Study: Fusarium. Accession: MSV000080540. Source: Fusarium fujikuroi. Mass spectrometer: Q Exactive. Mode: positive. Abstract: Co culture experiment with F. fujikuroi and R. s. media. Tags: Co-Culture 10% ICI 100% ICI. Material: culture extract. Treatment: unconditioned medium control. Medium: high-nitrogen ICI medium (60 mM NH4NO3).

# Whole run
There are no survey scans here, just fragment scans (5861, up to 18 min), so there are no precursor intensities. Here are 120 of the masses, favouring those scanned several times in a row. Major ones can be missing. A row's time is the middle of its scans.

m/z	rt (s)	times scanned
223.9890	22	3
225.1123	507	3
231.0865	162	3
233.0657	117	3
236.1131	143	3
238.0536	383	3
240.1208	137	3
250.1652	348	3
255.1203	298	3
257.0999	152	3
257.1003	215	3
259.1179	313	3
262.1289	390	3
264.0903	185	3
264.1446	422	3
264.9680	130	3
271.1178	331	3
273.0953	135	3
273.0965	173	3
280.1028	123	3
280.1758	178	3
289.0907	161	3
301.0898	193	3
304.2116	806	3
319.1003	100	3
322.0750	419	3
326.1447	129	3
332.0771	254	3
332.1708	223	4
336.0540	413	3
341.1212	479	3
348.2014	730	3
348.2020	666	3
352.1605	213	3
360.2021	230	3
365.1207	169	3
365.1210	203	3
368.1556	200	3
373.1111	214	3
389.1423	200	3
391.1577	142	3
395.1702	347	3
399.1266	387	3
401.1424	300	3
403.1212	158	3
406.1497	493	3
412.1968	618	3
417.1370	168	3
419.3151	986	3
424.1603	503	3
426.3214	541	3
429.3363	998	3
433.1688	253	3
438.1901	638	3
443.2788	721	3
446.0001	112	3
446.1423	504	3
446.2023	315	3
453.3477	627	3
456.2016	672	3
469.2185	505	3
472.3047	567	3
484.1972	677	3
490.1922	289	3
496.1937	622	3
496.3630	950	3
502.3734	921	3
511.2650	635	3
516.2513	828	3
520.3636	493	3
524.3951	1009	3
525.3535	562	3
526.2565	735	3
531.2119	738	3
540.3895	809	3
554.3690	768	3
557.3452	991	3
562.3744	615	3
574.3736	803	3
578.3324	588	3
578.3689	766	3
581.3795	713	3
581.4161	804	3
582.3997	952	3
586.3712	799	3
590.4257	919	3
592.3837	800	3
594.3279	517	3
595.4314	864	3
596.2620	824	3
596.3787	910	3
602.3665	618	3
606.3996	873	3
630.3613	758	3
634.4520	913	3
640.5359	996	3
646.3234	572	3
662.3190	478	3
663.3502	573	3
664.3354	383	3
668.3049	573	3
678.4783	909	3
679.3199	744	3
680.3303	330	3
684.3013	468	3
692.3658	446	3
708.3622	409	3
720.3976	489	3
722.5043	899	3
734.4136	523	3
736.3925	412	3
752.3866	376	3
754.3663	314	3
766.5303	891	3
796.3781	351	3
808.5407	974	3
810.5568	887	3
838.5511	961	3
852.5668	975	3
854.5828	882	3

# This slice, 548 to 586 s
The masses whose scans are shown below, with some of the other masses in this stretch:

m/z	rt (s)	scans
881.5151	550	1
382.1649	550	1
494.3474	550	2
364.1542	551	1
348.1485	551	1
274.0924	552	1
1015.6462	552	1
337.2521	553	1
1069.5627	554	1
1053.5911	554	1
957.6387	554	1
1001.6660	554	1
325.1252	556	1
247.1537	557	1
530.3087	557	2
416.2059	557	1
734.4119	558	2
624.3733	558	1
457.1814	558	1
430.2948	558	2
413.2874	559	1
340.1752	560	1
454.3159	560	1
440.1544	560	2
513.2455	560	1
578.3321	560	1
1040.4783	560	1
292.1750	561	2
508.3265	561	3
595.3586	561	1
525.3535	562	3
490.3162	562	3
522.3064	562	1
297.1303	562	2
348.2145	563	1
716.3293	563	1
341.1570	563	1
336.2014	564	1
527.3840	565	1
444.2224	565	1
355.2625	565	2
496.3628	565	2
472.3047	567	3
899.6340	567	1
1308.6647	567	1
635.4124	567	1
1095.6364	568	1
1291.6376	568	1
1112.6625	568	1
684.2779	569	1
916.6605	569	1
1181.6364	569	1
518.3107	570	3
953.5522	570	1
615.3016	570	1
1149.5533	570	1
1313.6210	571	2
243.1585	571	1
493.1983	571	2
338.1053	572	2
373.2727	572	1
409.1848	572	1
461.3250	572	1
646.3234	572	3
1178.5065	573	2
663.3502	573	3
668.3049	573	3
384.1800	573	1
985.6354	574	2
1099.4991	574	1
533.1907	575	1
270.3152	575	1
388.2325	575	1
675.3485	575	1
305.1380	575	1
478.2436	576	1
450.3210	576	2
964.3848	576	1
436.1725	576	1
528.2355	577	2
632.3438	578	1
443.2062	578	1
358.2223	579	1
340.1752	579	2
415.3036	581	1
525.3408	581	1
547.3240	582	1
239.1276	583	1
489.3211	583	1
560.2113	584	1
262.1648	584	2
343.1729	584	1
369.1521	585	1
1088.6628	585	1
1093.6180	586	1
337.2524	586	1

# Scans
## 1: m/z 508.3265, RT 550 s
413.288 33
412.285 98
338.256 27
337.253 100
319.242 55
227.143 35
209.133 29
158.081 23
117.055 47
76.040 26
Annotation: Ion C28H46NO7+, likely [M+H]+ of C28H45NO7; structure open. Likely class: Steroids and steroid derivatives.
Peak assignments: 76.040 C2H6NO2+ | 117.055 C5H9O3+ | 158.081 C7H12NO3+ | 209.133 C16H17+ | 227.143 C16H19O+ | 412.285 C26H38NO3+

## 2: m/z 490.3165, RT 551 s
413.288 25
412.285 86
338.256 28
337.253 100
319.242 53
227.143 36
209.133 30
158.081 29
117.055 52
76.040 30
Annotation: Comes out with scan 1, and the two masses fit one molecule, C28H45NO7, as [M+H]+ there and [M+H-H2O]+ here. The ion is then C28H44NO6+.
Peak assignments: 76.040 C2H6NO2+ | 158.081 C7H12NO3+ | 209.133 C16H17+ | 227.143 C16H19O+ | 337.253 C24H33O+ | 412.285 C26H38NO3+ loss of C2H6O3

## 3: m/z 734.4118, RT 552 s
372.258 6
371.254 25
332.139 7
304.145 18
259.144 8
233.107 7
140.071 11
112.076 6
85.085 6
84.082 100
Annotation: Low-mass fragments fit 140.071 C7H10NO2+, 112.076 C6H10NO+, 84.082 C5H10N+.

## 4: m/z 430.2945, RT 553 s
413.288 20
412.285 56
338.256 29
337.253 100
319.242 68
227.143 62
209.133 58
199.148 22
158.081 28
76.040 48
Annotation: Composition C26H40NO4+; not identified further. Likely class: Steroids and steroid derivatives.
Peak assignments: 76.040 C2H6NO2+ | 158.081 C7H12NO3+ | 199.148 C15H19+ | 209.133 C16H17+ | 227.143 C16H19O+ | 319.242 C24H31+ | 337.253 C24H33O+ loss of C2H7NO3 | 412.285 C26H38NO3+ loss of H2O

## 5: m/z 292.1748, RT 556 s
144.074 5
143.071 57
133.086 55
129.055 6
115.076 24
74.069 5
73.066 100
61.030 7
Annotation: Ion C13H26NO6+, likely [M+NH4]+ of C13H22O6; structure open. Likely class: Carboxylic acids and derivatives.
Peak assignments: 61.030 C2H5O2+ | 73.066 C4H9O+ | 115.076 C6H11O2+ | 129.055 C6H9O3+ | 133.086 C6H13O3+

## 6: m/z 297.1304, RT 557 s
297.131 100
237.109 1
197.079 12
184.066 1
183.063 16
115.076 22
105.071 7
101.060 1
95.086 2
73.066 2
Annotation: Appears at about the same time as scan 5, and the two masses fit one molecule, C13H22O6, as [M+NH4]+ there and [M+Na]+ here. The ion is then C13H22NaO6+.
Peak assignments: 73.066 C4H9O+ | 95.086 C7H11+ | 101.060 C5H9O2+ | 105.071 C8H9+ | 115.076 C6H11O2+ | 183.063 C7H12NaO4+ | 197.079 C8H14NaO4+ | 237.109 C11H18NaO4+ loss of C2H4O2 | 297.131 C13H22NaO6+ (precursor)

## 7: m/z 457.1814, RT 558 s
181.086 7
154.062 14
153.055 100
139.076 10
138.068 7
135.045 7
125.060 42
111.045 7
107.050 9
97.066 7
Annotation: Tentative formulas, best first: C20H29N2O10+, score 0.45; C32H25O3+, score 0.08. Low-mass fragments fit 125.060 C7H9O2+, 111.045 C6H7O2+, 107.050 C7H7O+, 97.066 C6H9O+.

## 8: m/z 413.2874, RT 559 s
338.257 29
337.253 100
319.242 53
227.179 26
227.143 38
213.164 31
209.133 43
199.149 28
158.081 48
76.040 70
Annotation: Low-mass fragments fit 76.040 C2H6NO2+.

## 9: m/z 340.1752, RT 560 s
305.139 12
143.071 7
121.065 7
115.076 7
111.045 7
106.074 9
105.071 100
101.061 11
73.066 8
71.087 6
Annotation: Ion C17H26NO6+, likely [M+NH4]+ of C17H22O6; structure open.
Peak assignments: 71.087 C5H11+ | 73.066 C4H9O+ | 101.061 C5H9O2+ | 105.071 C8H9+ | 111.045 C6H7O2+ | 115.076 C6H11O2+ | 121.065 C8H9O+ | 305.139 C17H21O5+ loss of H2O + NH3

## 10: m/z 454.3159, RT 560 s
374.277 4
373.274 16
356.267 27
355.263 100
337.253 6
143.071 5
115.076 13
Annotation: Ion formula probably C25H44NO6+.
Peak assignments: 115.076 C6H11O2+ | 337.253 C24H33O+ | 355.263 C24H35O2+ | 373.274 C24H37O3+

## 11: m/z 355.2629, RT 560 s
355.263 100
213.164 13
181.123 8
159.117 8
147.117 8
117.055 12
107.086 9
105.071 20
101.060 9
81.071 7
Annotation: Composition C24H35O2+; not identified further. Likely class: Steroids and steroid derivatives. May be an in-source fragment.
Peak assignments: 81.071 C6H9+ | 101.060 C5H9O2+ | 105.071 C8H9+ | 107.086 C8H11+ | 147.117 C11H15+ | 159.117 C12H15+ | 181.123 C11H17O2+ | 213.164 C16H21+ | 355.263 C24H35O2+ (precursor)

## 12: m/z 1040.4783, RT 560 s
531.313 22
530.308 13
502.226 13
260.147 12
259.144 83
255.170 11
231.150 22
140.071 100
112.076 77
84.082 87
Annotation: Low-mass fragments fit 140.071 C7H10NO2+, 112.076 C6H10NO+, 84.082 C5H10N+.

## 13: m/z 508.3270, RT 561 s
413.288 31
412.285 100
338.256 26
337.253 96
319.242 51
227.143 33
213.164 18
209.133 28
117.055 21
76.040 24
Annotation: Ion C28H46NO7+, likely [M+H]+ of C28H45NO7; structure open. Likely class: Steroids and steroid derivatives.
Peak assignments: 76.040 C2H6NO2+ | 117.055 C5H9O3+ | 209.133 C16H17+ | 213.164 C16H21+ | 227.143 C16H19O+ | 412.285 C26H38NO3+

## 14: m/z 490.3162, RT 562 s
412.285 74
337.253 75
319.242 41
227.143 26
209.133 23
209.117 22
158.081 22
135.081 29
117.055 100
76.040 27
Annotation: Elutes with scan 1, and the two masses fit one molecule, C28H45NO7, as [M+H]+ there and [M+H-H2O]+ here. That would make the ion C28H44NO6+.
Peak assignments: 76.040 C2H6NO2+ | 117.055 C5H9O3+ | 135.081 C9H11O+ | 158.081 C7H12NO3+ | 209.117 C12H17O3+ | 209.133 C16H17+ | 227.143 C16H19O+ | 337.253 C24H33O+ | 412.285 C26H38NO3+ loss of C2H6O3

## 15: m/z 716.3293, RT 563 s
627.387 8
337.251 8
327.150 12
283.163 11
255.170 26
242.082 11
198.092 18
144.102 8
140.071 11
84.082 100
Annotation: Low-mass fragments fit 144.102 C7H14NO2+, 84.082 C5H10N+.

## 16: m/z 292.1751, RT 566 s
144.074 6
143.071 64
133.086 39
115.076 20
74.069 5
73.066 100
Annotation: Ion C13H26NO6+, likely [M+NH4]+ of C13H22O6; structure open. Likely class: Carboxylic acids and derivatives.
Peak assignments: 73.066 C4H9O+ | 115.076 C6H11O2+ | 133.086 C6H13O3+

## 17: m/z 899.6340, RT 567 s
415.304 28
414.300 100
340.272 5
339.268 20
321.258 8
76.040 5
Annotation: Composition C52H87N2O10+; not identified further. Likely class: Steroids and steroid derivatives.
Peak assignments: 76.040 C2H6NO2+ | 321.258 C24H33+ | 339.268 C24H35O+ | 414.300 C26H40NO3+

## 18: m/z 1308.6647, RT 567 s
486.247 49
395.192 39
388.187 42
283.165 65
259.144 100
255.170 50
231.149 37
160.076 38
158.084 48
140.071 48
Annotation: Ion formula probably C70H90N11O14+. Another ion of the same compound would help confirm this.
Peak assignments: 140.071 C7H10NO2+ | 158.084 C10H10N2+• | 160.076 C10H10NO+ | 231.149 C14H19N2O+ | 255.170 C13H23N2O3+ | 259.144 C15H19N2O2+ | 283.165 C14H23N2O4+

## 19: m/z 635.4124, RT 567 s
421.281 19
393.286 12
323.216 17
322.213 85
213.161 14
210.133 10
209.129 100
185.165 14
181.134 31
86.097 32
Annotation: Ion C32H55N6O7+, likely [M+H]+ of C32H54N6O7; structure open.
Peak assignments: 86.097 C5H12N+ | 181.134 C10H17N2O+ | 185.165 C10H21N2O+ | 209.129 C11H17N2O2+ | 213.161 C11H21N2O2+ | 322.213 C17H28N3O3+ | 421.281 C22H37N4O4+

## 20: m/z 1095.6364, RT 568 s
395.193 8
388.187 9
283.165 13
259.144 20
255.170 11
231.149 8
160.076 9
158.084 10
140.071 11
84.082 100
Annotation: Low-mass fragments fit 140.071 C7H10NO2+, 84.082 C5H10N+.

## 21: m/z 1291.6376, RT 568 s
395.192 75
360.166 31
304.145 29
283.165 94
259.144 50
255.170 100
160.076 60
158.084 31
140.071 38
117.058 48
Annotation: Ion C70H87N10O14+, likely [2M+H]+ of C35H43N5O7; structure open. Another ion of the same compound would help confirm this.
Peak assignments: 117.058 C8H7N+• | 140.071 C7H10NO2+ | 158.084 C10H10N2+• | 160.076 C10H10NO+ | 255.170 C13H23N2O3+ | 259.144 C15H19N2O2+ | 283.165 C14H23N2O4+ | 304.145 C19H18N3O+

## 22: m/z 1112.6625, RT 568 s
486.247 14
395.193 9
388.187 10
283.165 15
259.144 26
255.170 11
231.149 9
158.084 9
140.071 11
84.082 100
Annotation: Low-mass fragments fit 140.071 C7H10NO2+, 84.082 C5H10N+.

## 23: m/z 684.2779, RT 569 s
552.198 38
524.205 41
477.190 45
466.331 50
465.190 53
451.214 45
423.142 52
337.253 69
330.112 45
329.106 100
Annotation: Ion formula probably C35H43KN5O7+. Another ion of the same compound would help confirm this.
Peak assignments: 329.106 C19H18KN2O+ | 423.142 C20H24KN4O4+ | 477.190 C24H30KN4O4+ | 552.198 C26H33KN4O7+•

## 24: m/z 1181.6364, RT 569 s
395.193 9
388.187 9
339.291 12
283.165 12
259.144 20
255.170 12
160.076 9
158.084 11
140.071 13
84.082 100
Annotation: Low-mass fragments fit 140.071 C7H10NO2+, 84.082 C5H10N+.

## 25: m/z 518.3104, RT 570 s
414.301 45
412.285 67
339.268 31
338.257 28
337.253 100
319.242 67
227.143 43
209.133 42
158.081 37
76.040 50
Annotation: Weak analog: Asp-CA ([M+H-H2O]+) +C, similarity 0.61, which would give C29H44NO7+. Tentative formulas, best first: C29H44NO7+, score 0.83. Under C29H44NO7+: assigned product ions: 414.301 C26H40NO3+, 412.285 C26H38NO3+, 339.268 C24H35O+, 337.253 C24H33O+, 319.242 C24H31+, 227.143 C16H19O+, 209.133 C16H17+, 158.081 C7H12NO3+.

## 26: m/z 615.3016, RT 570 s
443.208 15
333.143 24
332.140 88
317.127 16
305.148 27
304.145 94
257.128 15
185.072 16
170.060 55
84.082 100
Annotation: Low-mass fragments fit 84.082 C5H10N+.

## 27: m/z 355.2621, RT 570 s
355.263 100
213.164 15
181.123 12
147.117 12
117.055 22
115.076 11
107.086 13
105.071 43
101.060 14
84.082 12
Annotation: Low-mass fragments fit 147.117 C11H15+, 117.055 C5H9O3+, 115.076 C6H11O2+, 107.086 C8H11+, 105.071 C8H9+, 101.060 C5H9O2+, 84.082 C5H10N+.

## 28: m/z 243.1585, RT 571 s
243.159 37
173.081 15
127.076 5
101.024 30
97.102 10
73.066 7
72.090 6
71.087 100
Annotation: Ion formula probably C13H23O4+.
Peak assignments: 71.087 C5H11+ | 73.066 C4H9O+ | 97.102 C7H13+ | 101.024 C4H5O3+ | 127.076 C7H11O2+ | 173.081 C8H13O4+ loss of C5H10 | 243.159 C13H23O4+ (precursor)

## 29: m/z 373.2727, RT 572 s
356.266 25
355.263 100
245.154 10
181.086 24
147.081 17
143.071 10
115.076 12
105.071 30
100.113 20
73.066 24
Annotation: Composition C24H37O3+; not identified further. Likely class: Steroids and steroid derivatives.
Peak assignments: 73.066 C4H9O+ | 105.071 C8H9+ | 115.076 C6H11O2+ | 147.081 C10H11O+ | 181.086 C10H13O3+ | 245.154 C16H21O2+ | 355.263 C24H35O2+ loss of H2O

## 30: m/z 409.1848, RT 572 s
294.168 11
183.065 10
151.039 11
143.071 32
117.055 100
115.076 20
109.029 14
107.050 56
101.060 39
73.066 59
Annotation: Low-mass fragments fit 117.055 C5H9O3+, 115.076 C6H11O2+, 109.029 C6H5O2+, 107.050 C7H7O+, 101.060 C5H9O2+.

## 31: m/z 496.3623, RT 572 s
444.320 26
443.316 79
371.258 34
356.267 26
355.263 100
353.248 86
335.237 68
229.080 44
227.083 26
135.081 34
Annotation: Composition C28H50NO6+; not identified further. Some main peaks are unassigned, so the spectrum may be mixed.

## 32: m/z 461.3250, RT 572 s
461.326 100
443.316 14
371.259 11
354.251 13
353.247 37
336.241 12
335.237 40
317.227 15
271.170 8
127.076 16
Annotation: Composition C28H45O5+; not identified further.
Peak assignments: 127.076 C7H11O2+ | 271.170 C18H23O2+ | 371.259 C24H35O3+ loss of C4H10O2 | 443.316 C28H43O4+ loss of H2O | 461.326 C28H45O5+ (precursor)

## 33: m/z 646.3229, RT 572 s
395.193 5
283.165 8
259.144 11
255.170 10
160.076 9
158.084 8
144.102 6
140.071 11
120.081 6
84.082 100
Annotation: Ion C35H44N5O7+, likely [M+H]+ of C35H43N5O7; structure open. Likely class: Carboxylic acids and derivatives.
Candidates for C35H43N5O7 [M+H]+, with the chance of each: apicidin F, COn1cc(CC2N=C(O)C(CCCCCC(=O)O)N=C(O)C3CCCCN3C(=O)C(Cc3ccccc3)N=C2O)c2ccccc21 14% | not listed 86%
Peak assignments: 84.082 C5H10N+ | 120.081 C8H10N+ | 140.071 C7H10NO2+ | 144.102 C7H14NO2+ | 160.076 C10H10NO+ | 255.170 C13H23N2O3+ | 259.144 C15H19N2O2+ | 283.165 C14H23N2O4+ | 395.193 C18H27N4O6+

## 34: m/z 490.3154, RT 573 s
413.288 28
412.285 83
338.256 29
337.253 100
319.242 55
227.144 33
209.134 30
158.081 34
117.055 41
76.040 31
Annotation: This mass peaks at the same time as that of scan 1, and together they fit one molecule, C28H45NO7, as [M+H]+ there and [M+H-H2O]+ here. So this ion is probably C28H44NO6+.
Peak assignments: 76.040 C2H6NO2+ | 158.081 C7H12NO3+ | 209.134 C16H17+ | 227.144 C16H19O+ | 337.253 C24H33O+ | 412.285 C26H38NO3+ loss of C2H6O3

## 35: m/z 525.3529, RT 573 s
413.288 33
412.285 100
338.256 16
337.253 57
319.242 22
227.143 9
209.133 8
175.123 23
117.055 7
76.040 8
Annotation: This mass peaks at the same time as that of scan 1, and together they fit one molecule, C28H45NO7, as [M+H]+ there and [M+NH4]+ here. The ion is then C28H49N2O7+.

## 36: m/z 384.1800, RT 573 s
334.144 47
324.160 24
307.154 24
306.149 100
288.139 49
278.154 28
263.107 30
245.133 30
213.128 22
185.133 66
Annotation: Composition C22H26NO5+; not identified further.
Peak assignments: 185.133 C14H17+ | 213.128 C15H17O+ | 245.133 C19H17+ | 263.107 C18H15O2+ | 278.154 C19H20NO+ | 288.139 C20H18NO+ | 306.149 C20H20NO2+ loss of C2H6O3 | 324.160 C20H22NO3+ loss of C2H4O2 | 334.144 C21H20NO3+

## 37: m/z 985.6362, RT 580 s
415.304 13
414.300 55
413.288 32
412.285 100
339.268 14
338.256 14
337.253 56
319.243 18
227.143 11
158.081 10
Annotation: No confident match or formula.

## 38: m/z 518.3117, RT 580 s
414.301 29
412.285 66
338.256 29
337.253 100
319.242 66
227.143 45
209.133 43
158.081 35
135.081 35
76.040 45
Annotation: Tentative formulas, best first: C29H44NO7+, score 0.78. Under C29H44NO7+: fragment formulas: 414.301 C26H40NO3+, 412.285 C26H38NO3+, 337.253 C24H33O+, 319.242 C24H31+, 227.143 C16H19O+, 209.133 C16H17+, 158.081 C7H12NO3+, 135.081 C9H11O+.

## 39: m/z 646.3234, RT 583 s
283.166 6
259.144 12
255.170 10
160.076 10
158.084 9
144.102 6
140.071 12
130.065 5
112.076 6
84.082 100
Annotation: Ion C35H44N5O7+, likely [M+H]+ of C35H43N5O7; structure open. Likely class: Carboxylic acids and derivatives.
Candidates for C35H43N5O7 [M+H]+, with the chance of each: apicidin F, COn1cc(CC2N=C(O)C(CCCCCC(=O)O)N=C(O)C3CCCCN3C(=O)C(Cc3ccccc3)N=C2O)c2ccccc21 14% | not listed 86%
Peak assignments: 84.082 C5H10N+ | 112.076 C6H10NO+ | 130.065 C9H8N+ | 140.071 C7H10NO2+ | 144.102 C7H14NO2+ | 160.076 C10H10NO+ | 255.170 C13H23N2O3+ | 259.144 C15H19N2O2+ | 283.166 C14H23N2O4+

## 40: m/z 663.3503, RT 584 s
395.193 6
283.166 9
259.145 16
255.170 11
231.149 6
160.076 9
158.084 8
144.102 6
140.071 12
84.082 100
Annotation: Comes out with scan 33, and together they fit one molecule, C35H43N5O7, as [M+H]+ there and [M+NH4]+ here. The ion is then C35H47N6O7+.
Peak assignments: 84.082 C5H10N+ | 140.071 C7H10NO2+ | 144.102 C7H14NO2+ | 160.076 C10H10NO+ | 231.149 C14H19N2O+ | 255.170 C13H23N2O3+ | 259.145 C15H19N2O2+ | 283.166 C14H23N2O4+ | 395.193 C18H27N4O6+

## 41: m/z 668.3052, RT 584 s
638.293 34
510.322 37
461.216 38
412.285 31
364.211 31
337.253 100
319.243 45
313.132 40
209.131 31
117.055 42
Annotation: Comes out with scan 33, and the two masses fit one molecule, C35H43N5O7, as [M+H]+ there and [M+Na]+ here. That would make the ion C35H43N5NaO7+.
Peak assignments: 117.055 C5H9O3+ | 319.243 C24H31+ | 337.253 C24H33O+ | 461.216 C24H30N4NaO4+

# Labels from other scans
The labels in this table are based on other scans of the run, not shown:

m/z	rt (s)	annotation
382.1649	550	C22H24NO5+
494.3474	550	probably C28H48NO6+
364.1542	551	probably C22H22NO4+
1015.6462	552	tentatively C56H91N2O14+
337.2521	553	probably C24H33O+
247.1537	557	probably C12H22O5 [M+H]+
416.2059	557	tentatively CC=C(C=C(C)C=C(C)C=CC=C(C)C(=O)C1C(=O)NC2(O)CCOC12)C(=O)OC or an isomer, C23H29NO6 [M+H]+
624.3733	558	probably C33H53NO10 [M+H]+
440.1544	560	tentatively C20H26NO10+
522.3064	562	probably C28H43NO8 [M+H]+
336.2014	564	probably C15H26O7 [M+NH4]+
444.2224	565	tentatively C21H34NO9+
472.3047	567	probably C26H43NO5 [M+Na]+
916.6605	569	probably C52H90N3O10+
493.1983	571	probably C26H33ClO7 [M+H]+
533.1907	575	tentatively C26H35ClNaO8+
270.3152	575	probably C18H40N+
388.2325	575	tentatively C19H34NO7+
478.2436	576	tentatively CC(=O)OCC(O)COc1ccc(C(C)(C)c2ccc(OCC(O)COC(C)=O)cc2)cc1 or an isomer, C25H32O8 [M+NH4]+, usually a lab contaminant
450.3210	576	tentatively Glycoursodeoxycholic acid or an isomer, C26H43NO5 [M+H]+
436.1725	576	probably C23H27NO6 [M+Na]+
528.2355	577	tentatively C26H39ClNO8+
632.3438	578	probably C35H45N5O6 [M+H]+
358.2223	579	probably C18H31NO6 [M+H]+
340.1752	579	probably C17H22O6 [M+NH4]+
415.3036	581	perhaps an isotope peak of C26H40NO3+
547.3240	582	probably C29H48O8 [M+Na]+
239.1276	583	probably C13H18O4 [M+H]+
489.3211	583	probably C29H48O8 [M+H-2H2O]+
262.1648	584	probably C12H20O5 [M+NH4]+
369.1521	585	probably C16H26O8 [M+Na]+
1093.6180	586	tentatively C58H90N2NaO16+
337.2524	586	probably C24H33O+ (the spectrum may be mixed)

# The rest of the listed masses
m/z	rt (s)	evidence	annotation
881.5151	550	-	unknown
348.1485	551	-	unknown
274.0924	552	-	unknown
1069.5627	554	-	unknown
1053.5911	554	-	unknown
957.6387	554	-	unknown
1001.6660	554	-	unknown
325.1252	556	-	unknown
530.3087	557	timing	probably [M+Na]+ of the molecule that gives 508.3265 (C28H45NO7)
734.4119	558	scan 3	unknown
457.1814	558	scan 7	unknown
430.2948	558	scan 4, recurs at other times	C26H40NO4+ (perhaps background, or a peak's tail)
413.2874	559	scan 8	unknown
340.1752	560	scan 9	probably C17H22O6 [M+NH4]+
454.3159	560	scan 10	tentatively C25H44NO6+
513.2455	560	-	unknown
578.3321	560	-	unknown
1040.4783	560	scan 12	unknown
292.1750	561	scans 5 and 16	probably C13H22O6 [M+NH4]+
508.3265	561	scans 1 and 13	probably C28H45NO7 [M+H]+
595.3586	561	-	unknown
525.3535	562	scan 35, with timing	probably [M+NH4]+ of the molecule that gives 508.3265 (C28H45NO7)
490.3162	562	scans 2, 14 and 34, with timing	probably [M+H-H2O]+ of the molecule that gives 508.3265 (C28H45NO7)
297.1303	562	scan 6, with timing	probably [M+Na]+ of the molecule that gives 292.1750 (C13H22O6)
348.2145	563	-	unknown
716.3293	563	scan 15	unknown
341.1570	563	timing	probably [M+Na]+ of the molecule that gives 336.2014 (C15H26O7)
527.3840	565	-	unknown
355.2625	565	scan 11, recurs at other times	C24H35O2+ (perhaps background, or a peak's tail)
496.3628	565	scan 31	probably C28H50NO6+ (the spectrum may be mixed)
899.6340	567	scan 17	C52H87N2O10+
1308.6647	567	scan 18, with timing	probably [2M+NH4]+ of the molecule that gives 1291.6376 (C35H43N5O7)
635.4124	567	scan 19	probably C32H54N6O7 [M+H]+
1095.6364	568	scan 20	unknown
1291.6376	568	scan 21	probably C35H43N5O7 [2M+H]+
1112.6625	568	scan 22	unknown
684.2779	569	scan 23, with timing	probably [M+K]+ of the molecule that gives 646.3234 (C35H43N5O7)
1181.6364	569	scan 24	unknown
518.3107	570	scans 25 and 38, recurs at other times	unknown (perhaps background, or a peak's tail)
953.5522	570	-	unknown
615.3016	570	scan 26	unknown
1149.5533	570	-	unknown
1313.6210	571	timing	probably [2M+Na]+ of the molecule that gives 646.3234 (C35H43N5O7)
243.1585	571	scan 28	tentatively C13H23O4+
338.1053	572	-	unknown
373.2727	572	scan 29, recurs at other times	C24H37O3+ (perhaps background, or a peak's tail)
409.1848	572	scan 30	unknown
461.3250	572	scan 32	C28H45O5+
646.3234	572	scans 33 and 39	probably C35H43N5O7 [M+H]+
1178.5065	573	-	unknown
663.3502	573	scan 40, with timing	probably [M+NH4]+ of the molecule that gives 646.3234 (C35H43N5O7)
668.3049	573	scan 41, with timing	probably [M+Na]+ of the molecule that gives 646.3234 (C35H43N5O7)
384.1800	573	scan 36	C22H26NO5+
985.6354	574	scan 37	unknown
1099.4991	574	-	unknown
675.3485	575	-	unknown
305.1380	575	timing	probably [M+H-H2O]+ of the molecule that gives 340.1752 (C17H22O6)
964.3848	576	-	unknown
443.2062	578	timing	probably [M+H-H2O]+ of the molecule that gives 478.2436 (C25H32O8), usually a lab contaminant
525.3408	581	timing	probably [M+H]+ of the molecule that gives 547.3240 (C29H48O8)
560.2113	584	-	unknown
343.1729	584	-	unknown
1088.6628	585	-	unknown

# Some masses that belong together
- At 561 s, 2 masses probably come from one molecule, C13H22O6: 292.1750 [M+NH4]+ and 297.1303 [M+Na]+.
- At 561 s, 4 masses probably come from one molecule, C28H45NO7: 508.3265 [M+H]+, 530.3087 [M+Na]+, 525.3535 [M+NH4]+ and 490.3162 [M+H-H2O]+.
- At 564 s, 2 masses probably come from one molecule, C15H26O7: 336.2014 [M+NH4]+ and 341.1570 [M+Na]+.
- At 568 s, 2 masses probably come from one molecule, C35H43N5O7: 1291.6376 [2M+H]+ and 1308.6647 [2M+NH4]+.
- At 572 s, 5 masses probably come from one molecule, C35H43N5O7: 646.3234 [M+H]+, 668.3049 [M+Na]+, 663.3502 [M+NH4]+, 684.2779 [M+K]+ and 1313.6210 [2M+Na]+.
- At 576 s, 2 masses probably come from one molecule, tentatively CC(=O)OCC(O)COc1ccc(C(C)(C)c2ccc(OCC(O)COC(C)=O)cc2)cc1 or an isomer (C25H32O8), usually a lab contaminant: 478.2436 [M+NH4]+ and 443.2062 [M+H-H2O]+.
- At 579 s, 2 masses probably come from one molecule, C17H22O6: 340.1752 [M+NH4]+ and 305.1380 [M+H-H2O]+.
- At 582 s, 2 masses probably come from one molecule, C29H48O8: 547.3240 [M+Na]+ and 525.3408 [M+H]+.